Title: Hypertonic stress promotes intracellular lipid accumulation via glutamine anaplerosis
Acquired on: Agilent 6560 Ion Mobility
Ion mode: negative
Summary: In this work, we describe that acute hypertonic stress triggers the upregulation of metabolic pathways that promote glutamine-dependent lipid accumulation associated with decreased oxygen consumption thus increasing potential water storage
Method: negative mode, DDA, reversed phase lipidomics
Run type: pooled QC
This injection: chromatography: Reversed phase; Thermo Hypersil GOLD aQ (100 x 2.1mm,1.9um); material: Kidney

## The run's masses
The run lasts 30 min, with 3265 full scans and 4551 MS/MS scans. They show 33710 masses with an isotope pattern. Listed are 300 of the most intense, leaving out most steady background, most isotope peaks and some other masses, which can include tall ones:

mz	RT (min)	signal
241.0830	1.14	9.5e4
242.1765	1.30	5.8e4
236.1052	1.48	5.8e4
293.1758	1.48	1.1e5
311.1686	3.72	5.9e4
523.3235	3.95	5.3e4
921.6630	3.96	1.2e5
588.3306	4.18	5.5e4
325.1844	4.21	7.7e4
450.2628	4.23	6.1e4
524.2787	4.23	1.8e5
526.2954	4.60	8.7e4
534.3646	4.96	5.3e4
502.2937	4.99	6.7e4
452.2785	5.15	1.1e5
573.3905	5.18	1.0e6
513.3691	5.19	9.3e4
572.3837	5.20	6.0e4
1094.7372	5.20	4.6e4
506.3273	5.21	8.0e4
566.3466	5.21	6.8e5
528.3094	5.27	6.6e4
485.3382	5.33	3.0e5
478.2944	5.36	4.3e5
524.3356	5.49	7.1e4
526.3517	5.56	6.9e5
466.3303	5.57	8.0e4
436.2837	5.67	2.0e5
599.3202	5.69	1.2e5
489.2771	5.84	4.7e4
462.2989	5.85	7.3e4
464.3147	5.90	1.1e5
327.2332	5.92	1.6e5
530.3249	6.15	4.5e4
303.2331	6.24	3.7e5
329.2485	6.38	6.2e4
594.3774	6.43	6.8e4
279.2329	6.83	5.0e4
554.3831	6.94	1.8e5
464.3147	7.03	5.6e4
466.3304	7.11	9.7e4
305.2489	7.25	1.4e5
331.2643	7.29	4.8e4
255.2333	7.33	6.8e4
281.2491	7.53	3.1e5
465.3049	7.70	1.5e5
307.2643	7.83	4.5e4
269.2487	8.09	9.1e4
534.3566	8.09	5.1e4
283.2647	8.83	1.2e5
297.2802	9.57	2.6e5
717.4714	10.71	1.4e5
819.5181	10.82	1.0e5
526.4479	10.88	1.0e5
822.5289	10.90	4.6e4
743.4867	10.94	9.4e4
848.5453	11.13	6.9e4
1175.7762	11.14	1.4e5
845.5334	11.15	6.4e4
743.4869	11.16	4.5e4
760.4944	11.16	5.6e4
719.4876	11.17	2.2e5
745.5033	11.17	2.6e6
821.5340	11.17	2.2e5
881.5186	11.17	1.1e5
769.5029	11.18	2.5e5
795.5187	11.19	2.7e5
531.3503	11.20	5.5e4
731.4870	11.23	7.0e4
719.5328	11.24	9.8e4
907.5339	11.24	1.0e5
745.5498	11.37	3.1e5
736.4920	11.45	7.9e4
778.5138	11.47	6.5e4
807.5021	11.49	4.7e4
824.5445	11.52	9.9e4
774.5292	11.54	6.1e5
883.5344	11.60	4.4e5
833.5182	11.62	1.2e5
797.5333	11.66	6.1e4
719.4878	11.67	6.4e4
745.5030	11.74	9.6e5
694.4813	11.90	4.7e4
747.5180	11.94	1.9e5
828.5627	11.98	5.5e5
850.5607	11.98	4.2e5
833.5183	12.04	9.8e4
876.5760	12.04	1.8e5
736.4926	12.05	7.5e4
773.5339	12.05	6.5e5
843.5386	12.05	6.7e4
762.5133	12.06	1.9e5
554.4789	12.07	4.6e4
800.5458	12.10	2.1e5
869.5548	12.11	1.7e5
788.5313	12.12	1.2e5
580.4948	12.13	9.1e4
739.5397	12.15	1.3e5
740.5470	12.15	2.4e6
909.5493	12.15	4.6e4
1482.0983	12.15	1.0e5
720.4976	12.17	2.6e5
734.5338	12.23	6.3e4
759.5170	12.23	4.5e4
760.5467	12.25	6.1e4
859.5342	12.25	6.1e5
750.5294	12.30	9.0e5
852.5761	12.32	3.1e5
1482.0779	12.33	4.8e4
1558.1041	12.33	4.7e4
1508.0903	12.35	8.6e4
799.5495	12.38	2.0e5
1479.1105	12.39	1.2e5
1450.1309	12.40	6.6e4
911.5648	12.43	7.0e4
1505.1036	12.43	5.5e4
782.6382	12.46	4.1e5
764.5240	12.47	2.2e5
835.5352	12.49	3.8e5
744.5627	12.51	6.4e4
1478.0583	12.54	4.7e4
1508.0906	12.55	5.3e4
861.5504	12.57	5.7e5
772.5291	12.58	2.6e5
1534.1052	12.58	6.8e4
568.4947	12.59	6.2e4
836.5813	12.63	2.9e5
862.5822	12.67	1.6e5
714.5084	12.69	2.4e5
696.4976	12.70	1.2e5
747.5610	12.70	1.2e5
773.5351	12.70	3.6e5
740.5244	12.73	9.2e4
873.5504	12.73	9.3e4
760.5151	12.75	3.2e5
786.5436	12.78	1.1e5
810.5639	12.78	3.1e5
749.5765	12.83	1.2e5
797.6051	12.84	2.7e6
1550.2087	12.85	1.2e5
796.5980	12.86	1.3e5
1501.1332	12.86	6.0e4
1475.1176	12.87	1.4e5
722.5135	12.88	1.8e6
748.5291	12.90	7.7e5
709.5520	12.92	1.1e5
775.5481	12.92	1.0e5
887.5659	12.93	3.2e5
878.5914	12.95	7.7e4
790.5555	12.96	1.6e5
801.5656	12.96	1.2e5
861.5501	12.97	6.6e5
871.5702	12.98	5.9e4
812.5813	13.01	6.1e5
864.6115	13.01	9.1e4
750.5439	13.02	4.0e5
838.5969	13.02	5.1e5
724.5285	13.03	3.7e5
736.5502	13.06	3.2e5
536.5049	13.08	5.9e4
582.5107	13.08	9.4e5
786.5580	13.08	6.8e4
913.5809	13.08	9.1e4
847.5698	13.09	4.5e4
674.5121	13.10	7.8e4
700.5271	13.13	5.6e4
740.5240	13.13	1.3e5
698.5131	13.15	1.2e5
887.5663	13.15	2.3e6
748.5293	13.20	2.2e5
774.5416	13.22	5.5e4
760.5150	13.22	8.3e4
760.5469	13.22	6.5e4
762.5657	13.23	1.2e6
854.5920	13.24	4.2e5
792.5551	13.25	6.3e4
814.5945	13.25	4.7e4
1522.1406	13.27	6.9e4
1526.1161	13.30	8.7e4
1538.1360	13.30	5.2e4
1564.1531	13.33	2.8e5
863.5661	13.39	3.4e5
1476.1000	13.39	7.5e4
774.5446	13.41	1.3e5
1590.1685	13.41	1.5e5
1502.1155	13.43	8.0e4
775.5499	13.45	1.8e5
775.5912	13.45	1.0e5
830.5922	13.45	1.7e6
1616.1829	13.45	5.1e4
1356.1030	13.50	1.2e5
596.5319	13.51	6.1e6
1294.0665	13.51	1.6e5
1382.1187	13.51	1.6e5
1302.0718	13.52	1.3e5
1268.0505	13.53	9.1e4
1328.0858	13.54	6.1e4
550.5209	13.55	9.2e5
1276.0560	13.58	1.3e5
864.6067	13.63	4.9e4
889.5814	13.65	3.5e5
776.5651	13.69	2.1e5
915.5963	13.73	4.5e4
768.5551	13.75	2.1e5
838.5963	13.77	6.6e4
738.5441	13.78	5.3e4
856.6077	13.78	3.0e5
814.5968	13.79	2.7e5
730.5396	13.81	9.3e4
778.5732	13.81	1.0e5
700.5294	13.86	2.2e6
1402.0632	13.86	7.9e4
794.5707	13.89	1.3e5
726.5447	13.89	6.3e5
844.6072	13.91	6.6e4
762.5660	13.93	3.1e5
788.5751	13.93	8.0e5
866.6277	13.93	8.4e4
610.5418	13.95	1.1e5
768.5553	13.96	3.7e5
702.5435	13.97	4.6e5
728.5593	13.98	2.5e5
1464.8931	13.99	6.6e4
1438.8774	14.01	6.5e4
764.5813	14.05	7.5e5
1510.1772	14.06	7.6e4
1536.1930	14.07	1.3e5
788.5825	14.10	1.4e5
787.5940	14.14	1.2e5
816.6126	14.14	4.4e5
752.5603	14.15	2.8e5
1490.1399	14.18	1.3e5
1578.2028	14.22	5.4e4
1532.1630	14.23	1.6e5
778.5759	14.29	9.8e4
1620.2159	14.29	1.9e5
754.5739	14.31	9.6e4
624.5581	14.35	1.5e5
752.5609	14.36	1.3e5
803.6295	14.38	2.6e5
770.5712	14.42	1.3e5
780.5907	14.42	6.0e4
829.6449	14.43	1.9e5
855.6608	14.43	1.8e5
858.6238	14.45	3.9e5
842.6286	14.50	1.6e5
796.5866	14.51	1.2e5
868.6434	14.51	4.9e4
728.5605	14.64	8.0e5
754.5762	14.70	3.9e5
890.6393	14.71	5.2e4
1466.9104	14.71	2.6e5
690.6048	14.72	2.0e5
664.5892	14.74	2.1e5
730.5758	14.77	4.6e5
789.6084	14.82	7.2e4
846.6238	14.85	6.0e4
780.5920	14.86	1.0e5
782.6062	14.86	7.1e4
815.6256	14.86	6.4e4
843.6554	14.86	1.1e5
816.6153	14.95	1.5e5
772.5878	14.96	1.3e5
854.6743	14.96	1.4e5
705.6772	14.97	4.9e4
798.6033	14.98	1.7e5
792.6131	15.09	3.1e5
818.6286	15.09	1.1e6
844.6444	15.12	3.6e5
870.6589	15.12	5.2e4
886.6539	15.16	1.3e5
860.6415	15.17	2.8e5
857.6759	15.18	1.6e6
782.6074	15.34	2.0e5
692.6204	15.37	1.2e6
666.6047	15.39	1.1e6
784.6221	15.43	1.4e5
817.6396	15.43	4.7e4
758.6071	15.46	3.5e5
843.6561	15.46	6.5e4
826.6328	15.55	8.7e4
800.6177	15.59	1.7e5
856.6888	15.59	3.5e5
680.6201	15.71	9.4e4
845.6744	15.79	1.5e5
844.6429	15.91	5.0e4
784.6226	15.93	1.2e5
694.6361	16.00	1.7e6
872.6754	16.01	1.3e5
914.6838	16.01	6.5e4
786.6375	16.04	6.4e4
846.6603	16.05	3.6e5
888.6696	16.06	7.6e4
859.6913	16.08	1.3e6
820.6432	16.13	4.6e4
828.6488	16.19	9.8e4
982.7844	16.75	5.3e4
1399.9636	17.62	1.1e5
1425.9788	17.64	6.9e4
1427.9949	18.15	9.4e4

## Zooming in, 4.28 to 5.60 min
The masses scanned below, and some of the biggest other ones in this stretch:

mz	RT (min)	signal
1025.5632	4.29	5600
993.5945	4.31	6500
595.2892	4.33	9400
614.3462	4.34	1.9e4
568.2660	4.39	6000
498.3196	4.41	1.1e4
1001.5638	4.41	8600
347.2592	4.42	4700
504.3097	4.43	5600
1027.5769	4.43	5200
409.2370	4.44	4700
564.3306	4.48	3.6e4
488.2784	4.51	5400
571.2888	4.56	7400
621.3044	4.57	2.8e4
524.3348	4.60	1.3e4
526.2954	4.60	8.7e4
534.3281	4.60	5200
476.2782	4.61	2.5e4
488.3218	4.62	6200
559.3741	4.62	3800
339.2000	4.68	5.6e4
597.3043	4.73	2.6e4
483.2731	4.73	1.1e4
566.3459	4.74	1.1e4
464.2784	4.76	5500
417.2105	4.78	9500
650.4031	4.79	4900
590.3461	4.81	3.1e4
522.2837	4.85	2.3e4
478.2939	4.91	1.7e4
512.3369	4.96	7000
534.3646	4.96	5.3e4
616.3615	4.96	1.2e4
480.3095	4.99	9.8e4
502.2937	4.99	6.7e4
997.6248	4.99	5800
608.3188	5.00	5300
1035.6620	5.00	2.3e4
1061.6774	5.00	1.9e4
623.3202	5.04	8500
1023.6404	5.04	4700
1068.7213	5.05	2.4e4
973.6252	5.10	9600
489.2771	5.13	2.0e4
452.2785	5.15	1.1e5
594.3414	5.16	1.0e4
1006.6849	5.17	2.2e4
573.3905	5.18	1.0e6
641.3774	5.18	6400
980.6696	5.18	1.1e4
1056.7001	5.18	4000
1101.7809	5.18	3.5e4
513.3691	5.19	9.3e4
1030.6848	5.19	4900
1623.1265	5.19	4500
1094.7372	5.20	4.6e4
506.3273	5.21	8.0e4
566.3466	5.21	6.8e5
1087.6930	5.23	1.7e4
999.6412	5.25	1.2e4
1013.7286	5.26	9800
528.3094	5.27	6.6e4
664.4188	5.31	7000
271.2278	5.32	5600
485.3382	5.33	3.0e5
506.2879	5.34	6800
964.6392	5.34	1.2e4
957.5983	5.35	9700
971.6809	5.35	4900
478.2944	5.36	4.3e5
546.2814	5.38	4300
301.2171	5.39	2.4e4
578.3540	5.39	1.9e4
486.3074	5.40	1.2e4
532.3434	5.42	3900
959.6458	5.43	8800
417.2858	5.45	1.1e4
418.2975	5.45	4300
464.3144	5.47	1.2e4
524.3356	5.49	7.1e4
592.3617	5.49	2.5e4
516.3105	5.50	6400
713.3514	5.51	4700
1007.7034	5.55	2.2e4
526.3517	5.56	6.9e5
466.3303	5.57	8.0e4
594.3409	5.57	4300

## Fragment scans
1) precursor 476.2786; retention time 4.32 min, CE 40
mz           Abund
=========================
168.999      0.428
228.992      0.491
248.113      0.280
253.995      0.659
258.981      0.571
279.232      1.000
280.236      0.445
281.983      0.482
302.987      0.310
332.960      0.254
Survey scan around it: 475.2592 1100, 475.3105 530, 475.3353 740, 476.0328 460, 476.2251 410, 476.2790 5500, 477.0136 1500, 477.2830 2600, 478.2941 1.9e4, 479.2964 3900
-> A weak lead: LPE 18:2, C23H44NO7P, [M-H]-.

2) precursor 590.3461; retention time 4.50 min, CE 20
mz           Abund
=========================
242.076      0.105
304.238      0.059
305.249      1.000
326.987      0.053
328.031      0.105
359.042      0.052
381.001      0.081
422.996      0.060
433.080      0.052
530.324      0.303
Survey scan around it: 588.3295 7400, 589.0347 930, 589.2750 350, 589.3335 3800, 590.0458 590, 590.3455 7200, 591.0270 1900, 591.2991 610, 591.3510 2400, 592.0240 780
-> Level 3: LPC 20:3 | C28H52NO7P | [M+HCOO]-. The chain is known only by its carbons and double bonds.
Peak assignments: 530.324 C27H49NO7P-

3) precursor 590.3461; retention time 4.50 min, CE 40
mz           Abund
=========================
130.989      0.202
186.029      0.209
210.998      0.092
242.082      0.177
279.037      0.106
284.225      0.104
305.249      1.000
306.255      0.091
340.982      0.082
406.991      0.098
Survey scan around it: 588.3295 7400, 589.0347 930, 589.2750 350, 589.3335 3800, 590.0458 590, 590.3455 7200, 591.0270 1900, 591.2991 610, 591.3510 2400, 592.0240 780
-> Tentative composition C29H53NO9P-.

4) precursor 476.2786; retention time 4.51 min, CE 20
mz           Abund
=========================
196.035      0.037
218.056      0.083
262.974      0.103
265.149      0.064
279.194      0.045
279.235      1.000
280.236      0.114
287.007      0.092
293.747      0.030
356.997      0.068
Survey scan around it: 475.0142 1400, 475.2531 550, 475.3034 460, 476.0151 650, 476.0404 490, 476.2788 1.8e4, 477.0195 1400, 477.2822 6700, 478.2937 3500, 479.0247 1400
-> Tentative composition C23H43NO7P-. A better scan would help confirm this.

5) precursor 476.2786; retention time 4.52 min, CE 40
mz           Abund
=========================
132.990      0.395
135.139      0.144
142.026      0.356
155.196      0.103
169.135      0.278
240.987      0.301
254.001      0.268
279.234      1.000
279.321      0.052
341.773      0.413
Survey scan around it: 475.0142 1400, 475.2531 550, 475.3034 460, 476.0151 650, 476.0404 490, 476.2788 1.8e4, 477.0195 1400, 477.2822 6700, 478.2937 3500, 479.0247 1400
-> Tentative composition C23H43NO7P-. Much of the strong signal is not assigned to this ion.

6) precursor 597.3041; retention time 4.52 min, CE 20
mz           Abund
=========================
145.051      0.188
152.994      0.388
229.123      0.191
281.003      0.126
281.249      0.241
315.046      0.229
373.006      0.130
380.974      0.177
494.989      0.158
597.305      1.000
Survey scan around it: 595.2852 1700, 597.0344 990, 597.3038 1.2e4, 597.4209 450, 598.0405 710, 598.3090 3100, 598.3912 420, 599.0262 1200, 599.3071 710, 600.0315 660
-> Tentative composition C27H50O12P-. This spectrum alone may not be enough to confirm it.

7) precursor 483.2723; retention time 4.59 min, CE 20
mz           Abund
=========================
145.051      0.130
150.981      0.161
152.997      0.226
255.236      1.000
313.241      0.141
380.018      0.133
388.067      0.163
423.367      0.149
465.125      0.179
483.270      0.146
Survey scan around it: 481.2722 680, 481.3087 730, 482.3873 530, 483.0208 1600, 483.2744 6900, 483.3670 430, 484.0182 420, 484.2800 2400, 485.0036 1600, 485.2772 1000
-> Tentative composition C22H44O9P-. Much of the strong signal is not assigned to this ion.

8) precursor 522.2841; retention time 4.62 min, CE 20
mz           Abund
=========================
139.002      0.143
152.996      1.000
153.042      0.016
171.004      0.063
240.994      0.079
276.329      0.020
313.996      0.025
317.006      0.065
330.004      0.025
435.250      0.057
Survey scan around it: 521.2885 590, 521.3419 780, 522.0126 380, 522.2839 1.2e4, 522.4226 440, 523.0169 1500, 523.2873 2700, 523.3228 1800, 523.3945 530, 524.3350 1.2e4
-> Tentative composition C24H45NO9P-. Likely class: Glycerophospholipids. A better scan would help confirm this.
Peak assignments: 435.250 C21H40O7P- | 152.996 C3H6O5P-

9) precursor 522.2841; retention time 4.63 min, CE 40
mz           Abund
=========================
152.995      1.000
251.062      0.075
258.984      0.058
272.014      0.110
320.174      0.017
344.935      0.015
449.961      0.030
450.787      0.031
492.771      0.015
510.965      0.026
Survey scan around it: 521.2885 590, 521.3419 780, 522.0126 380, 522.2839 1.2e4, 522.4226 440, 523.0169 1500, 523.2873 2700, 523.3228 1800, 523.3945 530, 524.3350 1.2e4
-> Tentative composition C24H45NO9P-. Likely class: Glycerophospholipids.
Peak assignments: 152.995 C3H6O5P-

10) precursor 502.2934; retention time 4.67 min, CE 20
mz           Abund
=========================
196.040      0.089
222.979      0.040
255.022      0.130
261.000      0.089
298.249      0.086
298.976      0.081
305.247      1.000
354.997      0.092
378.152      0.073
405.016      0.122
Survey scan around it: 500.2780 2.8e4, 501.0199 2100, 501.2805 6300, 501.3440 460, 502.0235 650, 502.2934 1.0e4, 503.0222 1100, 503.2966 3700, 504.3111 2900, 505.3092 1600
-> Likely the lipid LPE 20:3 (C25H46NO7P, [M-H]-).
Peak assignments: 305.247 C20H33O2-

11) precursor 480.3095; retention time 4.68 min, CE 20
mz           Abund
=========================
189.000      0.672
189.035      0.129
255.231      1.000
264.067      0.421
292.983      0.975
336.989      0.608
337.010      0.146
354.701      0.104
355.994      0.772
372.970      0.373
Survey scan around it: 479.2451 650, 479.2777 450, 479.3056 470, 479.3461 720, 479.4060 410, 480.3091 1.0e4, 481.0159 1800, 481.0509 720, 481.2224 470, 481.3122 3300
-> Tentative composition C23H47NO7P-. Much of the strong signal is not assigned to this ion.

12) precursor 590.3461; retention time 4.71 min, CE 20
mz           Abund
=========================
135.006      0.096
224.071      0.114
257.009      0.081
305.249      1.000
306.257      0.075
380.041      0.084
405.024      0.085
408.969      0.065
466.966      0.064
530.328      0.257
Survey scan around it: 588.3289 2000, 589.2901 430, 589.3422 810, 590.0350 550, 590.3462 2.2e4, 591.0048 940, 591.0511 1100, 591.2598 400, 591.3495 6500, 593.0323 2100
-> Likely the lipid LPC 20:3 (C28H52NO7P, [M+HCOO]-). A better scan would help confirm this.
Peak assignments: 224.071 C14H10NO2-

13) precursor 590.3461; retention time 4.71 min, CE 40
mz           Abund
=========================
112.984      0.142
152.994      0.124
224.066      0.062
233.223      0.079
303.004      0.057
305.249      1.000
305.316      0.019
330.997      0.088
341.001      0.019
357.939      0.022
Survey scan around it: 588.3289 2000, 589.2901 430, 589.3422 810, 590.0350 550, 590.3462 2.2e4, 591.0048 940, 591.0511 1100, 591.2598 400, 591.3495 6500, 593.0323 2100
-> Likely the lipid LPC 20:3 (C28H52NO7P, [M+HCOO]-).
Peak assignments: 152.994 C3H6O5P-

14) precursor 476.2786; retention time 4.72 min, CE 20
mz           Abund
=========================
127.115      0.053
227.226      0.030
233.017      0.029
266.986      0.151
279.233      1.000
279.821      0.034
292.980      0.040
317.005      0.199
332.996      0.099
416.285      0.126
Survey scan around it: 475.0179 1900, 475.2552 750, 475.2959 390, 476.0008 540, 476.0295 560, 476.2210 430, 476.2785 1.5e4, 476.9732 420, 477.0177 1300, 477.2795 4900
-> Tentative composition C23H43NO7P-.

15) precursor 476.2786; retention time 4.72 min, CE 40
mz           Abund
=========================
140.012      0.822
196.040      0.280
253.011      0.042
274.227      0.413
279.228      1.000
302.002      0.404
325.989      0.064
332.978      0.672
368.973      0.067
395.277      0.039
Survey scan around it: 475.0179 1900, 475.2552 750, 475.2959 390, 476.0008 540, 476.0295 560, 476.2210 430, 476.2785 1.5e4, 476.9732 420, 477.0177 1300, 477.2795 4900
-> Tentative composition C23H43NO7P-. A better scan would help confirm this.

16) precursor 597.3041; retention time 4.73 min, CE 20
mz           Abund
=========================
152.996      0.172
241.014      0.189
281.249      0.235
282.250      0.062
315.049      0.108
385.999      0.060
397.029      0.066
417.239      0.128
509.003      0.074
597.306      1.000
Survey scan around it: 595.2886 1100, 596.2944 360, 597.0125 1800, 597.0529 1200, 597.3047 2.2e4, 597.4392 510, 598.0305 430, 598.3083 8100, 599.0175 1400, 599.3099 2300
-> Ion formula C27H50O12P-; adduct and structure open.

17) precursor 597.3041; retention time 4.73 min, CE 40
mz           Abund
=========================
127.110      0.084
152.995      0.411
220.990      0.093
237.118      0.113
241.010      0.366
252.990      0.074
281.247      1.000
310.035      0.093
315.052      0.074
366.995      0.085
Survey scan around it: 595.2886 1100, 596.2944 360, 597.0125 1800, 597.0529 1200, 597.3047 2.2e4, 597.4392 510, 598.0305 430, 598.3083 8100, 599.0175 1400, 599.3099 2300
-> Level 3: LPI 18:1 | C27H51O12P | [M-H]-.
Peak assignments: 281.247 C18H33O2- | 252.990 C10H6O6P- | 152.995 C3H6O5P-

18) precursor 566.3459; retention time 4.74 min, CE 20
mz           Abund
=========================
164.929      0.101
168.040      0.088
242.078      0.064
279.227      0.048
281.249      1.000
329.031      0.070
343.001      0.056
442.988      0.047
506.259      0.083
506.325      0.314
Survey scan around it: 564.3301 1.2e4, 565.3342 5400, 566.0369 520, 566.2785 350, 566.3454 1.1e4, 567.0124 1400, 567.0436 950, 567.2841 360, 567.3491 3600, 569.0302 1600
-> Fragments are those of a lysophosphatidylcholine. Mass fits LPC 18:1, C26H52NO7P, as [M+HCOO]-. The chain is known only by its carbons and double bonds.
Peak assignments: 506.325 C25H49NO7P- | 281.249 C18H33O2- | 242.078 C7H17NO6P-

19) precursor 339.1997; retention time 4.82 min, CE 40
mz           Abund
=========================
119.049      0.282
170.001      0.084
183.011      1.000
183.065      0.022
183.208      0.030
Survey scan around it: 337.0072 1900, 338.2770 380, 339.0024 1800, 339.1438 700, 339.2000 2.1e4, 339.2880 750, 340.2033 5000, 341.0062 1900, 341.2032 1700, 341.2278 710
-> Candidate ion formulas, none certain: C19H31O3S- 0.17.

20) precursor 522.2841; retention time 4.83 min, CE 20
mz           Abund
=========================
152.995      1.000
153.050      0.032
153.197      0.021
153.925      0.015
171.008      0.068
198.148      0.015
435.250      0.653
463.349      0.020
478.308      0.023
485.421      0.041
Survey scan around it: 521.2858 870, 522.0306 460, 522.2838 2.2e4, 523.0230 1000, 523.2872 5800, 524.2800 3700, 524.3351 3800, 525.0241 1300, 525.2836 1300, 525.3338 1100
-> Ion formula C24H45NO9P-; adduct and structure open. Likely class: Glycerophospholipids.
Peak assignments: 435.250 C21H40O7P- | 152.995 C3H6O5P-

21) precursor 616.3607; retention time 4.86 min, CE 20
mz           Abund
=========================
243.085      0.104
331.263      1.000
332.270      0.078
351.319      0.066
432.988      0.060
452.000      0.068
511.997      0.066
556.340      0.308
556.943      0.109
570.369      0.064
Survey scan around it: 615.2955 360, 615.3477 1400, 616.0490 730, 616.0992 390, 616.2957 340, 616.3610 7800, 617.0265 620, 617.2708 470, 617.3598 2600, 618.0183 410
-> Level 3: LPC 22:4 | C30H54NO7P | [M+HCOO]-.
Peak assignments: 556.340 C29H51NO7P- | 331.263 C22H35O2-

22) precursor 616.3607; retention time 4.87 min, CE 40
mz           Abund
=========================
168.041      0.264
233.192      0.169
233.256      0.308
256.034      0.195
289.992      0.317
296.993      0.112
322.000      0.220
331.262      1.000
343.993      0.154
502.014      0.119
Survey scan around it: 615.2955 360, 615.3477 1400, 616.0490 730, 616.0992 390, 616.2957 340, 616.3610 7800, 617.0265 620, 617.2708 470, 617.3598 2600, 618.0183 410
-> Tentative composition C31H55NO9P-.

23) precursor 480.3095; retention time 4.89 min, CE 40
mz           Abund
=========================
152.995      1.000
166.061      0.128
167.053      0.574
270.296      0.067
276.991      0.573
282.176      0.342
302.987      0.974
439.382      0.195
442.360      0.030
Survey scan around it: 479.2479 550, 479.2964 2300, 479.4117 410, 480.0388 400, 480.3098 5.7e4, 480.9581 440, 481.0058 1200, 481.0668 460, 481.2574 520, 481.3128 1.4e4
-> Tentative composition C23H47NO7P-. Much of the strong signal is not assigned to this ion.

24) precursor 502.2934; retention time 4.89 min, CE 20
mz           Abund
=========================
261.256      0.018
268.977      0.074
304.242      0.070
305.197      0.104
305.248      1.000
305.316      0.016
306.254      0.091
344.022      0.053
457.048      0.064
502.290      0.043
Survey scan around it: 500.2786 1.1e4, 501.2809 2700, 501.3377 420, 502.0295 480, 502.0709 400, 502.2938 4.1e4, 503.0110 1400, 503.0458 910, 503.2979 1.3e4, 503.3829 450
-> Likely the lipid LPE 20:3 (C25H46NO7P, [M-H]-).
Peak assignments: 502.290 precursor | 305.248 C20H33O2-

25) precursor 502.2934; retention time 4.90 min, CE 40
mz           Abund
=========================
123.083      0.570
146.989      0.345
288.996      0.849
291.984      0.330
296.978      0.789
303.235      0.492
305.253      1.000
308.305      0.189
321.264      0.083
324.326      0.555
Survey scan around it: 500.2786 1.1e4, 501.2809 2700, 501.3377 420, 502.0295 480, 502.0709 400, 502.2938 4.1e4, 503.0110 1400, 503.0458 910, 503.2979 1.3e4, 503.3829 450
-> Tentative composition C25H45NO7P-. A better scan would help confirm this.

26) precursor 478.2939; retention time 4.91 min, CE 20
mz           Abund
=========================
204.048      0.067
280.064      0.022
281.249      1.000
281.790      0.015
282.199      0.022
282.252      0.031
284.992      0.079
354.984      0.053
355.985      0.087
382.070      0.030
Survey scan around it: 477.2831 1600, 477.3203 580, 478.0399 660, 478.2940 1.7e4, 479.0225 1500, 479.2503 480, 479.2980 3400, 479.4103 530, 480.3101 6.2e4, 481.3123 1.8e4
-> Tentative composition C23H45NO7P-. A better scan would help confirm this.

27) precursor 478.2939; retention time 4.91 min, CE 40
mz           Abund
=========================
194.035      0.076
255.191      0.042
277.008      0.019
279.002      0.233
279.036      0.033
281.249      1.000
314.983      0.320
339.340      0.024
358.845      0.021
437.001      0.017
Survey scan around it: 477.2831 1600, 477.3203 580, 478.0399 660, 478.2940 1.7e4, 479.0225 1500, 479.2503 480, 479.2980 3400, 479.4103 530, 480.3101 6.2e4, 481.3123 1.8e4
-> Tentative composition C23H45NO7P-.

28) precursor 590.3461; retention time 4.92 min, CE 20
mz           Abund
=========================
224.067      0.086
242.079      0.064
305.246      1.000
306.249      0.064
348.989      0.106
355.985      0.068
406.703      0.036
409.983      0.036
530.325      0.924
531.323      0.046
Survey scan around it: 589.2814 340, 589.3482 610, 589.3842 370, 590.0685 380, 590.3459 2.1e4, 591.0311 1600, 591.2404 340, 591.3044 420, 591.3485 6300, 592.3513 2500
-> lysophosphatidylcholine; LPC 20:3; C28H52NO7P; [M+HCOO]-. Double-bond position and branching are not determined.
Peak assignments: 530.325 C27H49NO7P- | 242.079 C7H17NO6P-

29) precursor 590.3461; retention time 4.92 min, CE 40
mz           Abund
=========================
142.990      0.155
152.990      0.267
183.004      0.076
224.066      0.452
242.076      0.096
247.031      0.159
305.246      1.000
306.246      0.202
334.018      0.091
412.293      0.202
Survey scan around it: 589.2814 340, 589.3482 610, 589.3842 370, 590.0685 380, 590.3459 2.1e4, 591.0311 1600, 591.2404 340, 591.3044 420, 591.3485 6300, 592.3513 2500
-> Ion formula C29H53NO9P-; adduct and structure open. A better scan would help confirm this.

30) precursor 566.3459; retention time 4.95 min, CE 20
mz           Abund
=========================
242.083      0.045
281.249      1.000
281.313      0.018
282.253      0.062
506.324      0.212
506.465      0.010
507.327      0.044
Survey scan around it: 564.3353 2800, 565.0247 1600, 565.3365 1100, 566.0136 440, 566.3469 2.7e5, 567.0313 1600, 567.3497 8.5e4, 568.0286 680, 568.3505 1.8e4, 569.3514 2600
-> lysophosphatidylcholine; LPC 18:1; C26H52NO7P; [M+HCOO]-. The chain is known only by its carbons and double bonds.
Peak assignments: 506.324 C25H49NO7P- | 281.249 C18H33O2-

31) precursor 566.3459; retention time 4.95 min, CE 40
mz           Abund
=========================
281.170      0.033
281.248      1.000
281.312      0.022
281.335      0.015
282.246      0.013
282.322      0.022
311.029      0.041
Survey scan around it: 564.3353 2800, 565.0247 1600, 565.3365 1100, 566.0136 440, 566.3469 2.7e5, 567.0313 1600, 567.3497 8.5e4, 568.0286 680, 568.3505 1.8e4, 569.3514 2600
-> Likely the lipid LPC 18:1 (C26H52NO7P, [M+HCOO]-).
Peak assignments: 281.248 C18H33O2-

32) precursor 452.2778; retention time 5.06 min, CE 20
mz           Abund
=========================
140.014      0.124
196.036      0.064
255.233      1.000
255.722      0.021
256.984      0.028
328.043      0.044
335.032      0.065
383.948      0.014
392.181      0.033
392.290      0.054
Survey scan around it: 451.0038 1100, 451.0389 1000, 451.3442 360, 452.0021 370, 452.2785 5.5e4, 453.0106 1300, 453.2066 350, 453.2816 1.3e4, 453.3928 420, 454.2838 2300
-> lysophosphatidylethanolamine; LPE 16:0; C21H44NO7P; [M-H]-. The spectrum gives chain length, not branching or attachment site.

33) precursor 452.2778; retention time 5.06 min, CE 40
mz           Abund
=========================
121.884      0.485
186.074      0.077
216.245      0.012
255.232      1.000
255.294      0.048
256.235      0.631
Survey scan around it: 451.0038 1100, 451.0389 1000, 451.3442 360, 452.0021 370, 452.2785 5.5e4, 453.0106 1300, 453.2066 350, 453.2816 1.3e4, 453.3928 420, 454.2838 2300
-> Likely the lipid LPE 16:0 (C21H44NO7P, [M-H]-).

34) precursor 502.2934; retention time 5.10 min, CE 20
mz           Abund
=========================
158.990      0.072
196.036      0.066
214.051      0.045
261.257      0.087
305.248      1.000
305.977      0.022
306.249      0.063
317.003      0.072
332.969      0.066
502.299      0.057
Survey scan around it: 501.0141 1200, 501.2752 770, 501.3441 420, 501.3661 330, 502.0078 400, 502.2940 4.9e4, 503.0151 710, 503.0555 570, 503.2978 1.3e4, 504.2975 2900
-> A weak lead: LPE 20:3, C25H46NO7P, [M-H]-. A better scan would help confirm this.
Peak assignments: 305.248 C20H33O2-

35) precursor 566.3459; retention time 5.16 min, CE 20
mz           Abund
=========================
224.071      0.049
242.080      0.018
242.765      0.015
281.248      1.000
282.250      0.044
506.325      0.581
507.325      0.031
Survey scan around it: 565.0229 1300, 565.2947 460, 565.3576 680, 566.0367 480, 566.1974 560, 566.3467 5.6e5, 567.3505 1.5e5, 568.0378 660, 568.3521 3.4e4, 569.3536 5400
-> Fragments are those of a lysophosphatidylcholine. Mass fits LPC 18:1, C26H52NO7P, as [M+HCOO]-.
Peak assignments: 506.325 C25H49NO7P- | 281.248 C18H33O2- | 224.071 C14H10NO2-

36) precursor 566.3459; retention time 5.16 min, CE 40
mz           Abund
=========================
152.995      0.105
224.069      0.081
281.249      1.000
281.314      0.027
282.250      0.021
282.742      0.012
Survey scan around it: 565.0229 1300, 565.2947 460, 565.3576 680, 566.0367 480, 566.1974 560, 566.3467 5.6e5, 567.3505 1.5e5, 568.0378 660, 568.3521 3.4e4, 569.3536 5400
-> Ion formula C27H53NO9P-; adduct and structure open. A better scan would help confirm this.

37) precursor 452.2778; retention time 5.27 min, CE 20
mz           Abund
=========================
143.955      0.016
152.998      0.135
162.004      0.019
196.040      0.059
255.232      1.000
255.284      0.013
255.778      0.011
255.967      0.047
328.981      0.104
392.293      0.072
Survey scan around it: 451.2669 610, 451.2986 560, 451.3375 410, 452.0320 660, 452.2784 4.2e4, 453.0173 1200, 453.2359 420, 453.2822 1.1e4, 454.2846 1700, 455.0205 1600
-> Likely the lipid LPE 16:0 (C21H44NO7P, [M-H]-).
Peak assignments: 255.232 C16H31O2-

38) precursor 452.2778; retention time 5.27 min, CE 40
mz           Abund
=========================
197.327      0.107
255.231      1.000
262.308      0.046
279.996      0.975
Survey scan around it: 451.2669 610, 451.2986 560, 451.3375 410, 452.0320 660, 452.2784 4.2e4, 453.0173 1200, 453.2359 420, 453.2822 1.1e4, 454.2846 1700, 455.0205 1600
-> A weak lead: LPE 16:0, C21H44NO7P, [M-H]-. Much of the strong signal is not assigned to this ion.

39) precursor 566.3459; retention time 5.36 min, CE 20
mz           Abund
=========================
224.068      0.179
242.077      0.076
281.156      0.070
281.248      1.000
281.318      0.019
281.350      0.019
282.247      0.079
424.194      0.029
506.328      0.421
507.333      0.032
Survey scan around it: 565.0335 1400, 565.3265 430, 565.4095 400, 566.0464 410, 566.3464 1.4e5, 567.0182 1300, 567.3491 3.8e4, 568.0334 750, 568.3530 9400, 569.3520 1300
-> C27H53NO9P-; most likely C26H52NO7P as [M+HCOO]-. No structure assigned. Likely class: Glycerophospholipids.
Peak assignments: 281.248 C18H33O2- | 224.068 C7H15NO5P-

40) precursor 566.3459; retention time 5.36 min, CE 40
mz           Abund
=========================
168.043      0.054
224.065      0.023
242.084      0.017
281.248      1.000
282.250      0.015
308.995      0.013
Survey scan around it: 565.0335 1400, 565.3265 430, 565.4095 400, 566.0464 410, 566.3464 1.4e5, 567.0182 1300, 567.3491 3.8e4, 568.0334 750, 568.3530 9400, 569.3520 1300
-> C27H53NO9P-; most likely C26H52NO7P as [M+HCOO]-. No structure assigned. Likely class: Glycerophospholipids.
Peak assignments: 281.248 C18H33O2- | 168.043 C4H11NO4P-

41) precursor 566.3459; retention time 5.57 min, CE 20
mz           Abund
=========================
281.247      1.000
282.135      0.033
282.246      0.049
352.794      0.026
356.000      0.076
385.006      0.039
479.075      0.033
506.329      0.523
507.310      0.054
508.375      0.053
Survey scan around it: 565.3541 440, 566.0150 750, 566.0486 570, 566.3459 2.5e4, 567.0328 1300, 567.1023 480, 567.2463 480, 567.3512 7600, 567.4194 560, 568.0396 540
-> Lipid LPC 18:1 (C26H52NO7P, [M+HCOO]-); chains and positions are not fixed. A better scan would help confirm this.
Peak assignments: 281.247 C18H33O2-

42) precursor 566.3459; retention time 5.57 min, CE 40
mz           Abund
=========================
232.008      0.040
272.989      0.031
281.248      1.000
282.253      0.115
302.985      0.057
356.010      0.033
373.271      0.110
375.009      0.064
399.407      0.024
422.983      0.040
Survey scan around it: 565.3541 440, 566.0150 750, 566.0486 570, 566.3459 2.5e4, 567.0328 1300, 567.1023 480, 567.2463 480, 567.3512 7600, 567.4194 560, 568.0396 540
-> Lipid LPC 18:1 (C26H52NO7P, [M+HCOO]-); chains and positions are not fixed.
Peak assignments: 281.248 C18H33O2-

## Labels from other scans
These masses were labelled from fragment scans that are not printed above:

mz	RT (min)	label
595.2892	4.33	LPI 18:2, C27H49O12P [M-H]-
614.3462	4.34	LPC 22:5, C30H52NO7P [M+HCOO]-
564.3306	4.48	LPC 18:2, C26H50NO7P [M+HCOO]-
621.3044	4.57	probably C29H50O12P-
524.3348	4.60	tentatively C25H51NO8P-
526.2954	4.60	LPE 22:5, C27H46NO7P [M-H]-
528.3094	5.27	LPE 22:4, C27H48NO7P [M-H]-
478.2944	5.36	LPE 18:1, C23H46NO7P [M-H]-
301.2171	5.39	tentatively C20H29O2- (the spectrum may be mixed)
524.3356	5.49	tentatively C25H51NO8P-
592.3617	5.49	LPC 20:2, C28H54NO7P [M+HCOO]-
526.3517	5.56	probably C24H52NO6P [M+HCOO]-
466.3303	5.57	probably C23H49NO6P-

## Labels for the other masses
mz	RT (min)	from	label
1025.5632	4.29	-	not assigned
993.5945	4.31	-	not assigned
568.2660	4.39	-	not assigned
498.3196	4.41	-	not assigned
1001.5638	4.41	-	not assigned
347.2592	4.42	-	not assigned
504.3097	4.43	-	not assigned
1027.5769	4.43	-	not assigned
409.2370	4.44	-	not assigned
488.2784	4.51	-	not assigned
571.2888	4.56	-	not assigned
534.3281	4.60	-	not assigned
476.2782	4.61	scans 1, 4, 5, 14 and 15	tentatively LPE 18:2, C23H44NO7P [M-H]-
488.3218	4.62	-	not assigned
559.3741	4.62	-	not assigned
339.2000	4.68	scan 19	not assigned
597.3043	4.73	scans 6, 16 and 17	LPI 18:1, C27H51O12P [M-H]-
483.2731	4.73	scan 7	tentatively C22H44O9P- (the spectrum may be mixed)
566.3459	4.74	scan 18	LPC 18:1, C26H52NO7P [M+HCOO]-
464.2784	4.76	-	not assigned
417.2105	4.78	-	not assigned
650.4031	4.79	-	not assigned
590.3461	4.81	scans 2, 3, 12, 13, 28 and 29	LPC 20:3, C28H52NO7P [M+HCOO]-
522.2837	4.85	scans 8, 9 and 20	tentatively C24H45NO9P-
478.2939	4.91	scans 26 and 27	tentatively C23H45NO7P-
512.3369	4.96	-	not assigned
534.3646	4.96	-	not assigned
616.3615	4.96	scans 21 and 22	LPC 22:4, C30H54NO7P [M+HCOO]-
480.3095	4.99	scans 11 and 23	tentatively C23H47NO7P- (the spectrum may be mixed)
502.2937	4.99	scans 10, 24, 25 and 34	likely LPE 20:3, C25H46NO7P [M-H]-
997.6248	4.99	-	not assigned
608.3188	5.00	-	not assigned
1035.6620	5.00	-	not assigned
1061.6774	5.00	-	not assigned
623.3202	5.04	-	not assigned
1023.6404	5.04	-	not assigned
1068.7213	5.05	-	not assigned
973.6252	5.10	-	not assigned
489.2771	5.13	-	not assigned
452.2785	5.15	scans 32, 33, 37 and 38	LPE 16:0, C21H44NO7P [M-H]-
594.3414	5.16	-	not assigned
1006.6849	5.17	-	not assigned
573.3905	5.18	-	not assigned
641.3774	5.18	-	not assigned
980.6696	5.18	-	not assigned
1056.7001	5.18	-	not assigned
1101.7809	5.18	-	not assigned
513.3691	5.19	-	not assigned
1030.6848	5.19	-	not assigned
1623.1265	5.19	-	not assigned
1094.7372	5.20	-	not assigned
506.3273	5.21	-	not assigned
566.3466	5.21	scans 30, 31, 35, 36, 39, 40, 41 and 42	LPC 18:1, C26H52NO7P [M+HCOO]-
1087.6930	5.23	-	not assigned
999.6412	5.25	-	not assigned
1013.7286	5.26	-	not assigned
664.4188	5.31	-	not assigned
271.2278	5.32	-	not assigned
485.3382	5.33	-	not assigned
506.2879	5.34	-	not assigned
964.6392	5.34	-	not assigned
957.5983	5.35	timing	probably [2M-H]- of the molecule that gives 478.2944 (LPE 18:1)
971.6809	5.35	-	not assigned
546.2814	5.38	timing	probably [M-H+HCOONa]- of the molecule that gives 478.2944 (LPE 18:1)
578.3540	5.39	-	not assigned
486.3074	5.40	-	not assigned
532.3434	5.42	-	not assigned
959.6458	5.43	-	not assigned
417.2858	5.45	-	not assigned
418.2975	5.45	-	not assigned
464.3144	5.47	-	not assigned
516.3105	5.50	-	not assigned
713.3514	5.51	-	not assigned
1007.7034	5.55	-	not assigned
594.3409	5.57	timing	probably [M+HCOO+HCOONa]- of the molecule that gives 526.3517 (C24H52NO6P)

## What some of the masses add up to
- At 5.36 min, 3 masses probably come from one molecule, LPE 18:1 (C23H46NO7P): 478.2944 [M-H]-, 546.2814 [M-H+HCOONa]- and 957.5983 [2M-H]-.
- At 5.56 min, 2 masses probably come from one molecule, C24H52NO6P: 526.3517 [M+HCOO]- and 594.3409 [M+HCOO+HCOONa]-.